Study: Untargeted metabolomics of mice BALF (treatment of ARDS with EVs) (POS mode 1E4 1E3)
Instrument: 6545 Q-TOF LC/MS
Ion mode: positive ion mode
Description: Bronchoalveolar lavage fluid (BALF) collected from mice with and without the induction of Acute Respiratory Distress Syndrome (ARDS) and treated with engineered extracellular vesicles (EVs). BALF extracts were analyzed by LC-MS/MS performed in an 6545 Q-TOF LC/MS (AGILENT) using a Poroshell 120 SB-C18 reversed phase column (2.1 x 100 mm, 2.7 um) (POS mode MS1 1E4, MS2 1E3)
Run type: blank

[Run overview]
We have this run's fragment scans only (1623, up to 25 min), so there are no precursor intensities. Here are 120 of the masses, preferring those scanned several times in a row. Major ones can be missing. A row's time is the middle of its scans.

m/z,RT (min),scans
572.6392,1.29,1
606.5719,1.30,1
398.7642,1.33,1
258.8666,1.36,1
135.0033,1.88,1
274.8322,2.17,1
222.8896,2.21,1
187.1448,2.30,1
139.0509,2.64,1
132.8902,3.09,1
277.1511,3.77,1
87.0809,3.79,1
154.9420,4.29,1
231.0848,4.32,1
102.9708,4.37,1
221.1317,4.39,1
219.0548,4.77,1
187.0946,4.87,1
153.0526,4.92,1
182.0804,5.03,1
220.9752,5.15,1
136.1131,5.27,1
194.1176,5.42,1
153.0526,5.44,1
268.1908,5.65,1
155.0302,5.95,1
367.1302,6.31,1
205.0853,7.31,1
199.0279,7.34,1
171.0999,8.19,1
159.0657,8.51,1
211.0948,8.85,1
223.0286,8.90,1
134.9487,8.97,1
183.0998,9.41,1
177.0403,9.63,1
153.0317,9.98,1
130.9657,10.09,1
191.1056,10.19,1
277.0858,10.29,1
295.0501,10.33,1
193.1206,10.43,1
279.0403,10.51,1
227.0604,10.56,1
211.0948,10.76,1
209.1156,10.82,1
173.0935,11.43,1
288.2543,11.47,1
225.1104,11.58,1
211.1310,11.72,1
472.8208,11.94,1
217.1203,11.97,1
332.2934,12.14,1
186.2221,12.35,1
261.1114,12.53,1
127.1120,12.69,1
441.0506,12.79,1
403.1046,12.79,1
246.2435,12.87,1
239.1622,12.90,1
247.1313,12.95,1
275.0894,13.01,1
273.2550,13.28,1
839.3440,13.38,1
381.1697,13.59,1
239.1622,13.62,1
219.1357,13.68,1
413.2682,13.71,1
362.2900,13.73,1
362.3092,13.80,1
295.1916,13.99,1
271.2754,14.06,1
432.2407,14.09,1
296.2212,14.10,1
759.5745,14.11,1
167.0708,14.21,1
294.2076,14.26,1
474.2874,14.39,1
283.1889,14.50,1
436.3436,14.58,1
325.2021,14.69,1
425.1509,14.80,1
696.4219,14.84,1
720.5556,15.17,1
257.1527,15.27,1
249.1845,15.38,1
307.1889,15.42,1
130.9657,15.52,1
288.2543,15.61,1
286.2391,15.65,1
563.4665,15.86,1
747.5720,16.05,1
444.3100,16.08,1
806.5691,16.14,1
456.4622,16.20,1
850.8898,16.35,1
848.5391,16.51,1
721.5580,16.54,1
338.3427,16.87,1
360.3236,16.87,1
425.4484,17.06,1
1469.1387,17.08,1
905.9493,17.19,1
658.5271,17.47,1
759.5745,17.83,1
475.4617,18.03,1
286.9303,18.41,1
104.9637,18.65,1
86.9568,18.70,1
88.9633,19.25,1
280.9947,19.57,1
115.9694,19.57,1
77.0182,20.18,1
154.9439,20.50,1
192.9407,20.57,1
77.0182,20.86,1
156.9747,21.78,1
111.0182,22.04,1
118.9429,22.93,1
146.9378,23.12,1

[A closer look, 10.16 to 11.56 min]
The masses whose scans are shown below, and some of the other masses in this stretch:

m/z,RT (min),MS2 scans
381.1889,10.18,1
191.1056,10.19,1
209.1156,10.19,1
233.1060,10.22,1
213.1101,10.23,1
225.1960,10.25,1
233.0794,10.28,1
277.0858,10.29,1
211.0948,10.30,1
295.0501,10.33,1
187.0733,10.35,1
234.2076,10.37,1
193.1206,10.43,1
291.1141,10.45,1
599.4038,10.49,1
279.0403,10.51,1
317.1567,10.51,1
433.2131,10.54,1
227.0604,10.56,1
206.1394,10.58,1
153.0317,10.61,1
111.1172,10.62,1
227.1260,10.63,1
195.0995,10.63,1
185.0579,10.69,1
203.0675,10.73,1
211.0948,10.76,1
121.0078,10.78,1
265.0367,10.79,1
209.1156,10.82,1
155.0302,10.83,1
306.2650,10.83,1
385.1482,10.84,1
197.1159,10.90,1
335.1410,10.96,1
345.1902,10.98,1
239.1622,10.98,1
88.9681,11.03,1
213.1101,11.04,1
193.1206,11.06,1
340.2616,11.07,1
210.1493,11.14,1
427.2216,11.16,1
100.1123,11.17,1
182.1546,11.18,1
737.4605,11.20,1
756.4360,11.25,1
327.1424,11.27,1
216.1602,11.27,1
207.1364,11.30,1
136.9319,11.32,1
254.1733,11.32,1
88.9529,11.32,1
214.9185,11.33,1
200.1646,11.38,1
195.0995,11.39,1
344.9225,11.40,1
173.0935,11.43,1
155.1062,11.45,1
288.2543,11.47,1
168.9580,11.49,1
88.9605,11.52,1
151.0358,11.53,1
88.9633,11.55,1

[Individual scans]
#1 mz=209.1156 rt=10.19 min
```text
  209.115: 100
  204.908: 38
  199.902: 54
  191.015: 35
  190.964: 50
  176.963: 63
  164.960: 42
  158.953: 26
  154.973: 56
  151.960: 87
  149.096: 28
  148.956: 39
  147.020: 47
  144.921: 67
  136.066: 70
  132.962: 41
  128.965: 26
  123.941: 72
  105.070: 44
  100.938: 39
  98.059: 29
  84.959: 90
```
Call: Formula: undetermined. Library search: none.

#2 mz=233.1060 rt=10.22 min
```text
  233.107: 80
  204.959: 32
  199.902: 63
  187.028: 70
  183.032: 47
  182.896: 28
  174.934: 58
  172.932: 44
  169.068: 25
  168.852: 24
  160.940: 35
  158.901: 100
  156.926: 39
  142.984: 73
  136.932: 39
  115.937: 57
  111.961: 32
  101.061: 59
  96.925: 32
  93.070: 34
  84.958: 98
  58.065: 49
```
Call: Formula: undetermined. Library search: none.

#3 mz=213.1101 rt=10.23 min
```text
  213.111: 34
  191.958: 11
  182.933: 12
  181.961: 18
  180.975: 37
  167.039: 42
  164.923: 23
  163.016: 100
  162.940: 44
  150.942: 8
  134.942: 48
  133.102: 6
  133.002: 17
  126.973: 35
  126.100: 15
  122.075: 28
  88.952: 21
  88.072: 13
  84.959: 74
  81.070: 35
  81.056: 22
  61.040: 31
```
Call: Best ion formula, uncertain: C9H18NaO4+. This spectrum alone may not be enough to confirm it. Much of the strong signal is not assigned to this ion.

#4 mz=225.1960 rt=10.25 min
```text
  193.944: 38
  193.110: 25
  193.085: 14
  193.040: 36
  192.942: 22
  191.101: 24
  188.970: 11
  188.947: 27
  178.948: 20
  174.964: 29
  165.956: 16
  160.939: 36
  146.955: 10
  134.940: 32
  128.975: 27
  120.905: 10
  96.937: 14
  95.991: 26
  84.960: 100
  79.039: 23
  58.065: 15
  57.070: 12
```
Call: Formula: undetermined. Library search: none.

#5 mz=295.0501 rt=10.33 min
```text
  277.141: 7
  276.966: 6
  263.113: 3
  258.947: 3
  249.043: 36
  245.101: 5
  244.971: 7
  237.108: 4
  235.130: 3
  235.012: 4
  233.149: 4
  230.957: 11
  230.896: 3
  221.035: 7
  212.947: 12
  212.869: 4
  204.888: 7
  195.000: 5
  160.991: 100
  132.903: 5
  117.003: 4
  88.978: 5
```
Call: Mass differences fit CH2O2 to 249.043. Formula candidates: C11H11N4O4S+ 0.11. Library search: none.

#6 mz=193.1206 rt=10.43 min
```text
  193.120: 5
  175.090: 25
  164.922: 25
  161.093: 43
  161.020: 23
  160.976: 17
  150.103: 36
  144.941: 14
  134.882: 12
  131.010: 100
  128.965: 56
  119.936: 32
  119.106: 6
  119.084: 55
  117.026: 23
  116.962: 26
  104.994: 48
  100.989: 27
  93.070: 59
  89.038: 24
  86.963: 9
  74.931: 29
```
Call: Mass differences fit CH4O to 161.093. Formula: undetermined. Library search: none.

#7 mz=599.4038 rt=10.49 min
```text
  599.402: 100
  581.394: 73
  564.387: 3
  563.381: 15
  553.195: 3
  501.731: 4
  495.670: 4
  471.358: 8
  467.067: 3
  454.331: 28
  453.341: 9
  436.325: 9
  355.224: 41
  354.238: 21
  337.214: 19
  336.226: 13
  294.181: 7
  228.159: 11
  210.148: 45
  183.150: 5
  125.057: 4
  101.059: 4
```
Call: Ion C30H55N4O8+, likely [M+H]+ of C30H54N4O8; structure open. Confidence 0.94.
Chance of each structure for C30H54N4O8 [M+H]+:
- 0.13 O=C(O)CCCCC(=O)NCCCCCCNC(=O)CCCCC(=O)NCCCCCCNC(=O)CCCCC(=O)O (in silico)
- 0.05 O=C(O)CCCCCNC(=O)CCCCCNC(=O)CCCCCNC(=O)CCCCCNC(=O)CCCCC(=O)O
- 0.03 O=C(O)CCCCCNC(=O)CCCCCNC(=O)CCCCC(=O)NCCCCCC(=O)NCCCCCC(=O)O
- 0.79 something else
Peaks:
- 125.057 C2H9N2O4+
- 183.150 C10H19N2O+
- 228.159 C12H22NO3+
- 294.181 C15H24N3O3+
- 337.214 C18H29N2O4+
- 354.238 C18H32N3O4+
- 355.224 C18H31N2O5+
- 563.381 C30H51N4O6+ (loss of 2 H2O)
- 581.394 C30H53N4O7+ (loss of H2O)
- 599.402 C30H55N4O8+ (precursor)

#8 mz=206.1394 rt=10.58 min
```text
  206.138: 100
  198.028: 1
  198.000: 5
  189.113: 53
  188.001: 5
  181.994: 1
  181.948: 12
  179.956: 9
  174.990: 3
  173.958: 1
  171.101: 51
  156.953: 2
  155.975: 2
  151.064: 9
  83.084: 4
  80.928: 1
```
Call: Ion formula C9H20NO4+; adduct and structure open. Confidence 0.95.
Peaks:
- 83.084 C6H11+
- 171.101 C9H15O3+ (loss of H2O + NH3)
- 189.113 C9H17O4+ (loss of NH3)
- 206.138 C9H20NO4+ (precursor)

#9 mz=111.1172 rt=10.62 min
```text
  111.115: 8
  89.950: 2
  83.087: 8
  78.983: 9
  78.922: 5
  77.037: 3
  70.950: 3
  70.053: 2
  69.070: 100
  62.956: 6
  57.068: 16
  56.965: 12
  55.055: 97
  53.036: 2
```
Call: Ion C8H15+, likely [M+H-H2O]+ of C8H16O; structure open. A better scan would help confirm this. Confidence 0.78.
Peaks:
- 55.055 C4H7+ (loss of C4H8)
- 69.070 C5H9+ (loss of C3H6)
- 83.087 C6H11+ (loss of C2H4)
- 111.115 C8H15+ (precursor)

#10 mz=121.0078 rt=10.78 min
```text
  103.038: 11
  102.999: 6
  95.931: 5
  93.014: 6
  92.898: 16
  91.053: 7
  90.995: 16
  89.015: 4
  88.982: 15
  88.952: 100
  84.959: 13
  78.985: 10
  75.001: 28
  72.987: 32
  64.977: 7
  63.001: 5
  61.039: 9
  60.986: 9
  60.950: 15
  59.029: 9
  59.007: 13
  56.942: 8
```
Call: Reads as inorganic or metal-containing ion. A better scan would help confirm this. Confidence 0.78.

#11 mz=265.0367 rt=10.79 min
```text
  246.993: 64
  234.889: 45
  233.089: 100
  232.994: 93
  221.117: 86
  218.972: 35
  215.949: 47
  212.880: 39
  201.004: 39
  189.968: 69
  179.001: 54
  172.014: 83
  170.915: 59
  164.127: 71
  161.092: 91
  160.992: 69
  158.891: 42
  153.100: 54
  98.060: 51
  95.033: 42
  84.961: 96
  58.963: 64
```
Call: Formula: undetermined. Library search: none.

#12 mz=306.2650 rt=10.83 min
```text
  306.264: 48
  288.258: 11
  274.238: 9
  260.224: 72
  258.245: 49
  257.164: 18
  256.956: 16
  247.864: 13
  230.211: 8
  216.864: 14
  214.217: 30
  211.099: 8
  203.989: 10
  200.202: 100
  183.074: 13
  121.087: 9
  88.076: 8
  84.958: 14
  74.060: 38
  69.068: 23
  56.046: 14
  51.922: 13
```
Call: Best ion formula, uncertain: C16H36NO4+. Confidence 0.64.
Peaks:
- 74.060 C3H8NO+
- 88.076 C4H10NO+
- 121.087 C5H13O3+
- 200.202 C12H26NO+
- 214.217 C13H28NO+ (loss of C3H8O3)
- 230.211 C13H28NO2+ (loss of C3H8O2)
- 258.245 C15H32NO2+ (loss of CH4O2)
- 260.224 C14H30NO3+ (loss of C2H6O)
- 274.238 C15H32NO3+ (loss of CH4O)
- 306.264 C16H36NO4+ (precursor)

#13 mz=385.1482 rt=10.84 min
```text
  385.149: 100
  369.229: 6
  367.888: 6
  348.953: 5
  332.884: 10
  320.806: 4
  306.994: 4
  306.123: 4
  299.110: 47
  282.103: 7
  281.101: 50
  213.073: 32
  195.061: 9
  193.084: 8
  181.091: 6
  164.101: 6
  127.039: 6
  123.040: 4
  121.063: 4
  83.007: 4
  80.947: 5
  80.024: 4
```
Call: Best ion formula, uncertain: C16H26NaO9+. Confidence 0.80.
Peaks:
- 121.063 C6H10NaO+
- 127.039 C6H7O3+
- 195.061 C8H12NaO4+
- 213.073 C8H14NaO5+
- 385.149 C16H26NaO9+ (precursor)

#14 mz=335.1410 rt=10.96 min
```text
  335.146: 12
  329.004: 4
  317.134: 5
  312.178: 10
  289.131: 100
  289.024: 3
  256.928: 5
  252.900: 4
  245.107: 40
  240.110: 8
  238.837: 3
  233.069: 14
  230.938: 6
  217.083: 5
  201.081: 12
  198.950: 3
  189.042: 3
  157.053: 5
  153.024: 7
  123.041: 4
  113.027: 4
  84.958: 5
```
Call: Best ion formula, uncertain: C20H19N2O3+. Confidence 0.58.
Peaks:
- 233.069 C15H9N2O+
- 245.107 C17H13N2+ (loss of C3H6O3)
- 289.131 C19H17N2O+ (loss of CH2O2)

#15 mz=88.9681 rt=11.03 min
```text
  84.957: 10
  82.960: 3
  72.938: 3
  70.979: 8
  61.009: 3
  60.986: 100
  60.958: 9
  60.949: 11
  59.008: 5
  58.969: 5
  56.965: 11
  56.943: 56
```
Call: Reads as inorganic or metal-containing ion. Confidence 0.80.

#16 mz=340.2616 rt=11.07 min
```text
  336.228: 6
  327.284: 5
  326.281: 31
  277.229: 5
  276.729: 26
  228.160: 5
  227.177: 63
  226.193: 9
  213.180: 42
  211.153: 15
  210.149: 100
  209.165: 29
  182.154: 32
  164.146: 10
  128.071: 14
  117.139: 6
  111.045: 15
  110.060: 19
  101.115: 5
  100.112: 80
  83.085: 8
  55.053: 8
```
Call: Best ion formula, uncertain: C18H34N3O3+. Confidence 0.50.
Peaks:
- 55.053 C4H7+
- 83.085 C6H11+
- 100.112 C6H14N+
- 110.060 C6H8NO+
- 111.045 C6H7O2+
- 117.139 C6H17N2+
- 128.071 C6H10NO2+
- 182.154 C11H20NO+
- 209.165 C12H21N2O+
- 210.149 C12H20NO2+
- 228.160 C12H22NO3+
- 277.229 C17H29N2O+ (loss of CH5NO2)

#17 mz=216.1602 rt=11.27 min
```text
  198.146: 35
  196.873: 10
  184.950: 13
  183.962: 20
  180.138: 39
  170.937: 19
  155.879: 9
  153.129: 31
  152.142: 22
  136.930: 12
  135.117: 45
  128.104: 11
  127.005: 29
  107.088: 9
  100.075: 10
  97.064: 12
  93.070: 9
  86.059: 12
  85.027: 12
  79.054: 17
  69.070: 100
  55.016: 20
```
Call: Ion C11H22NO3+, likely [M+H]+ of C11H21NO3; structure open. Confidence 0.80.
Peaks:
- 55.016 C3H3O+
- 69.070 C5H9+
- 79.054 C6H7+
- 86.059 C4H8NO+
- 93.070 C7H9+
- 97.064 C6H9O+
- 100.075 C5H10NO+
- 135.117 C10H15+
- 153.129 C10H17O+ (loss of CH5NO2)
- 180.138 C11H18NO+ (loss of 2 H2O)

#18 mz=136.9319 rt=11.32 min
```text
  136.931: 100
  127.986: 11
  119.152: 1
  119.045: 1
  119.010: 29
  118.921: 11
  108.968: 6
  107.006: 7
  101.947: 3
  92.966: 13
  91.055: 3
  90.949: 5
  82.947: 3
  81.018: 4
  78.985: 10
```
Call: Mass differences fit H2O to 118.921. Formula: undetermined. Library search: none.

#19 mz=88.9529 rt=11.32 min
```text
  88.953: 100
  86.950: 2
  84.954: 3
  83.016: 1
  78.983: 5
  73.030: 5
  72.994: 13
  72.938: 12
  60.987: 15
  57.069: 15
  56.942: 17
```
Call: Reads as inorganic or metal-containing ion. Confidence 0.80.

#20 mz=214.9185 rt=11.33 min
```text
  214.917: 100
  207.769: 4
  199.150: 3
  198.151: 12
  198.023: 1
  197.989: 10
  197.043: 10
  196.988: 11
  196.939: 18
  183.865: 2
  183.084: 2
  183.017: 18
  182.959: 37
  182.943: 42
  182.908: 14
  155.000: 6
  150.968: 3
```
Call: Reads as inorganic or metal-containing ion. A better scan would help confirm this. Confidence 0.78.

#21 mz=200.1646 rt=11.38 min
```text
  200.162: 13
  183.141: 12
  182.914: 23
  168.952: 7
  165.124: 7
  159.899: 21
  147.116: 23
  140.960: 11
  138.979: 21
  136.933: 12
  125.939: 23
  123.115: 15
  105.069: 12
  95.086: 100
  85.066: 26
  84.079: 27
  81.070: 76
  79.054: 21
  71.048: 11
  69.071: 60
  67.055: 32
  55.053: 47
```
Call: Ion C11H22NO2+, likely [M+H]+ of C11H21NO2; structure open. Confidence 0.90.
Peaks:
- 55.053 C4H7+
- 67.055 C5H7+
- 69.071 C5H9+
- 71.048 C4H7O+
- 79.054 C6H7+
- 81.070 C6H9+
- 84.079 C5H10N+
- 85.066 C5H9O+
- 95.086 C7H11+
- 105.069 C8H9+
- 123.115 C9H15+ (loss of C2H7NO2)
- 147.116 C11H15+ (loss of 2 H2O + NH3)

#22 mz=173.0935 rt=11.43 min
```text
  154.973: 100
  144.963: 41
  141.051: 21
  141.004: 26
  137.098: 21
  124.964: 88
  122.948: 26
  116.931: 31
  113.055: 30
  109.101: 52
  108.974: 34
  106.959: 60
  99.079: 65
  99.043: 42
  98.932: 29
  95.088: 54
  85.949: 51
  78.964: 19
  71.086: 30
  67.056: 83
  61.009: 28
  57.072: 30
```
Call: Formula: undetermined. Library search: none.

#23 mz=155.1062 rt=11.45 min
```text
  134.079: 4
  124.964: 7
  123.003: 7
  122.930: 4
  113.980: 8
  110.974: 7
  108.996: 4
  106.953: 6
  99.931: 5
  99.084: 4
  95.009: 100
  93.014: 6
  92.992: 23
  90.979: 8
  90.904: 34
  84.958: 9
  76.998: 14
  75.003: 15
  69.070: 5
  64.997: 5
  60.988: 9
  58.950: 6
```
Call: Best ion formula, uncertain: C9H15O2+. Much of the strong signal is not assigned to this ion.

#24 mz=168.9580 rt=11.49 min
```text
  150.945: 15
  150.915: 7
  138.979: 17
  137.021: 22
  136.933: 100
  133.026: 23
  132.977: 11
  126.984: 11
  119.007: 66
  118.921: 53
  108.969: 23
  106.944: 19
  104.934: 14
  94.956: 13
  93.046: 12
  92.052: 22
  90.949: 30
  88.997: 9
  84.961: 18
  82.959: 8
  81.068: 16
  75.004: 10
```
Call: Mass differences fit CH4O to 136.933, C2H2O3 to 94.956. Formula: undetermined. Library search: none.

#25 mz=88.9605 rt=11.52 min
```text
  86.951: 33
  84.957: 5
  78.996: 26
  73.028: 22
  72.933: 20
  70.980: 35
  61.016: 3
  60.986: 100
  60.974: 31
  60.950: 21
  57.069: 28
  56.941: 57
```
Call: Reads as inorganic or metal-containing ion. Confidence 0.80.

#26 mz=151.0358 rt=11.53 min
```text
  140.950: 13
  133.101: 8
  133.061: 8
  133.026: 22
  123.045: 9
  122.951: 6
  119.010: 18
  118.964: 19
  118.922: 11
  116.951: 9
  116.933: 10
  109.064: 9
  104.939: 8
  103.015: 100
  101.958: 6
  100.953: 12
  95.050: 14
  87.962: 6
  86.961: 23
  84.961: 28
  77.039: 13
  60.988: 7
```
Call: Mass differences fit H2O to 133.026, CH4O to 119.010. Formula candidates: C3H7N2O5+ 0.14. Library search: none.

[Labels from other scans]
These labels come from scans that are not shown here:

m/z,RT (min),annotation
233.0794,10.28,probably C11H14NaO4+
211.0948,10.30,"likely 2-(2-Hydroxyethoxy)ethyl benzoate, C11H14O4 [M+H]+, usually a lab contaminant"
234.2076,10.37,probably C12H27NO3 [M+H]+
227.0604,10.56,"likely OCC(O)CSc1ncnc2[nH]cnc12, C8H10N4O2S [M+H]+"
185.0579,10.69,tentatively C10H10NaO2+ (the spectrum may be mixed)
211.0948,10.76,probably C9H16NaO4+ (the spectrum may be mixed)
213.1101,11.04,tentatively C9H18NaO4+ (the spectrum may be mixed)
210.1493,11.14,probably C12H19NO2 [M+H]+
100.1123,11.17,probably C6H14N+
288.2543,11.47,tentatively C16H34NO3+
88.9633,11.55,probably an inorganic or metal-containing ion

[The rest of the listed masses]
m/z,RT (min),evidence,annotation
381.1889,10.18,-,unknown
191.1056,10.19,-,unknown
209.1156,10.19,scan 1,unknown
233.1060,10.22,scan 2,unknown
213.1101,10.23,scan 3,tentatively C9H18NaO4+ (the spectrum may be mixed)
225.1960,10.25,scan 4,unknown
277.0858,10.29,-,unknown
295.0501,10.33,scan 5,unknown
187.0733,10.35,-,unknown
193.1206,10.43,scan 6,unknown
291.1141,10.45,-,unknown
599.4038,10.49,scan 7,probably C30H54N4O8 [M+H]+
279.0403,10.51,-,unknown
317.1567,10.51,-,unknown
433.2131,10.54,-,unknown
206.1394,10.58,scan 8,C9H20NO4+
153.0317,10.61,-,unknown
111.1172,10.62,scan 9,probably C8H16O [M+H-H2O]+
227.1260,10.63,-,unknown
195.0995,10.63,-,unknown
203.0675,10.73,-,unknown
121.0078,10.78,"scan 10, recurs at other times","probably an inorganic or metal-containing ion (perhaps background, or a peak's tail)"
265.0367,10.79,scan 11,unknown
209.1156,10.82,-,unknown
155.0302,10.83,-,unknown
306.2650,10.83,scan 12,tentatively C16H36NO4+
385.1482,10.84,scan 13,tentatively C16H26NaO9+
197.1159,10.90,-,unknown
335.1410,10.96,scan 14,tentatively C20H19N2O3+
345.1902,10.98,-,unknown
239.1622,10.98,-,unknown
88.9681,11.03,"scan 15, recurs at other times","probably an inorganic or metal-containing ion (perhaps background, or a peak's tail)"
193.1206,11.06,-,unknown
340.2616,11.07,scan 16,tentatively C18H34N3O3+
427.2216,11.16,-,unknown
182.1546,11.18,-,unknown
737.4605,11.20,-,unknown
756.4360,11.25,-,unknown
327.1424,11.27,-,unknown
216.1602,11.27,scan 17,probably C11H21NO3 [M+H]+
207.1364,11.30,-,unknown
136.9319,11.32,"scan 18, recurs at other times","unknown (perhaps background, or a peak's tail)"
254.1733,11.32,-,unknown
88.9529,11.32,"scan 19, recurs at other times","probably an inorganic or metal-containing ion (perhaps background, or a peak's tail)"
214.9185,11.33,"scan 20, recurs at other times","probably an inorganic or metal-containing ion (perhaps background, or a peak's tail)"
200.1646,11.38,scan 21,probably C11H21NO2 [M+H]+
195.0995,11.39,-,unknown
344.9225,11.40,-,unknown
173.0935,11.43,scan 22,unknown
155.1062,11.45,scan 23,tentatively C9H15O2+ (the spectrum may be mixed)
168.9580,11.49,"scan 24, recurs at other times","unknown (perhaps background, or a peak's tail)"
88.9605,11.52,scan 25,probably an inorganic or metal-containing ion
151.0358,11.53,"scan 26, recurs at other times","unknown (perhaps background, or a peak's tail)"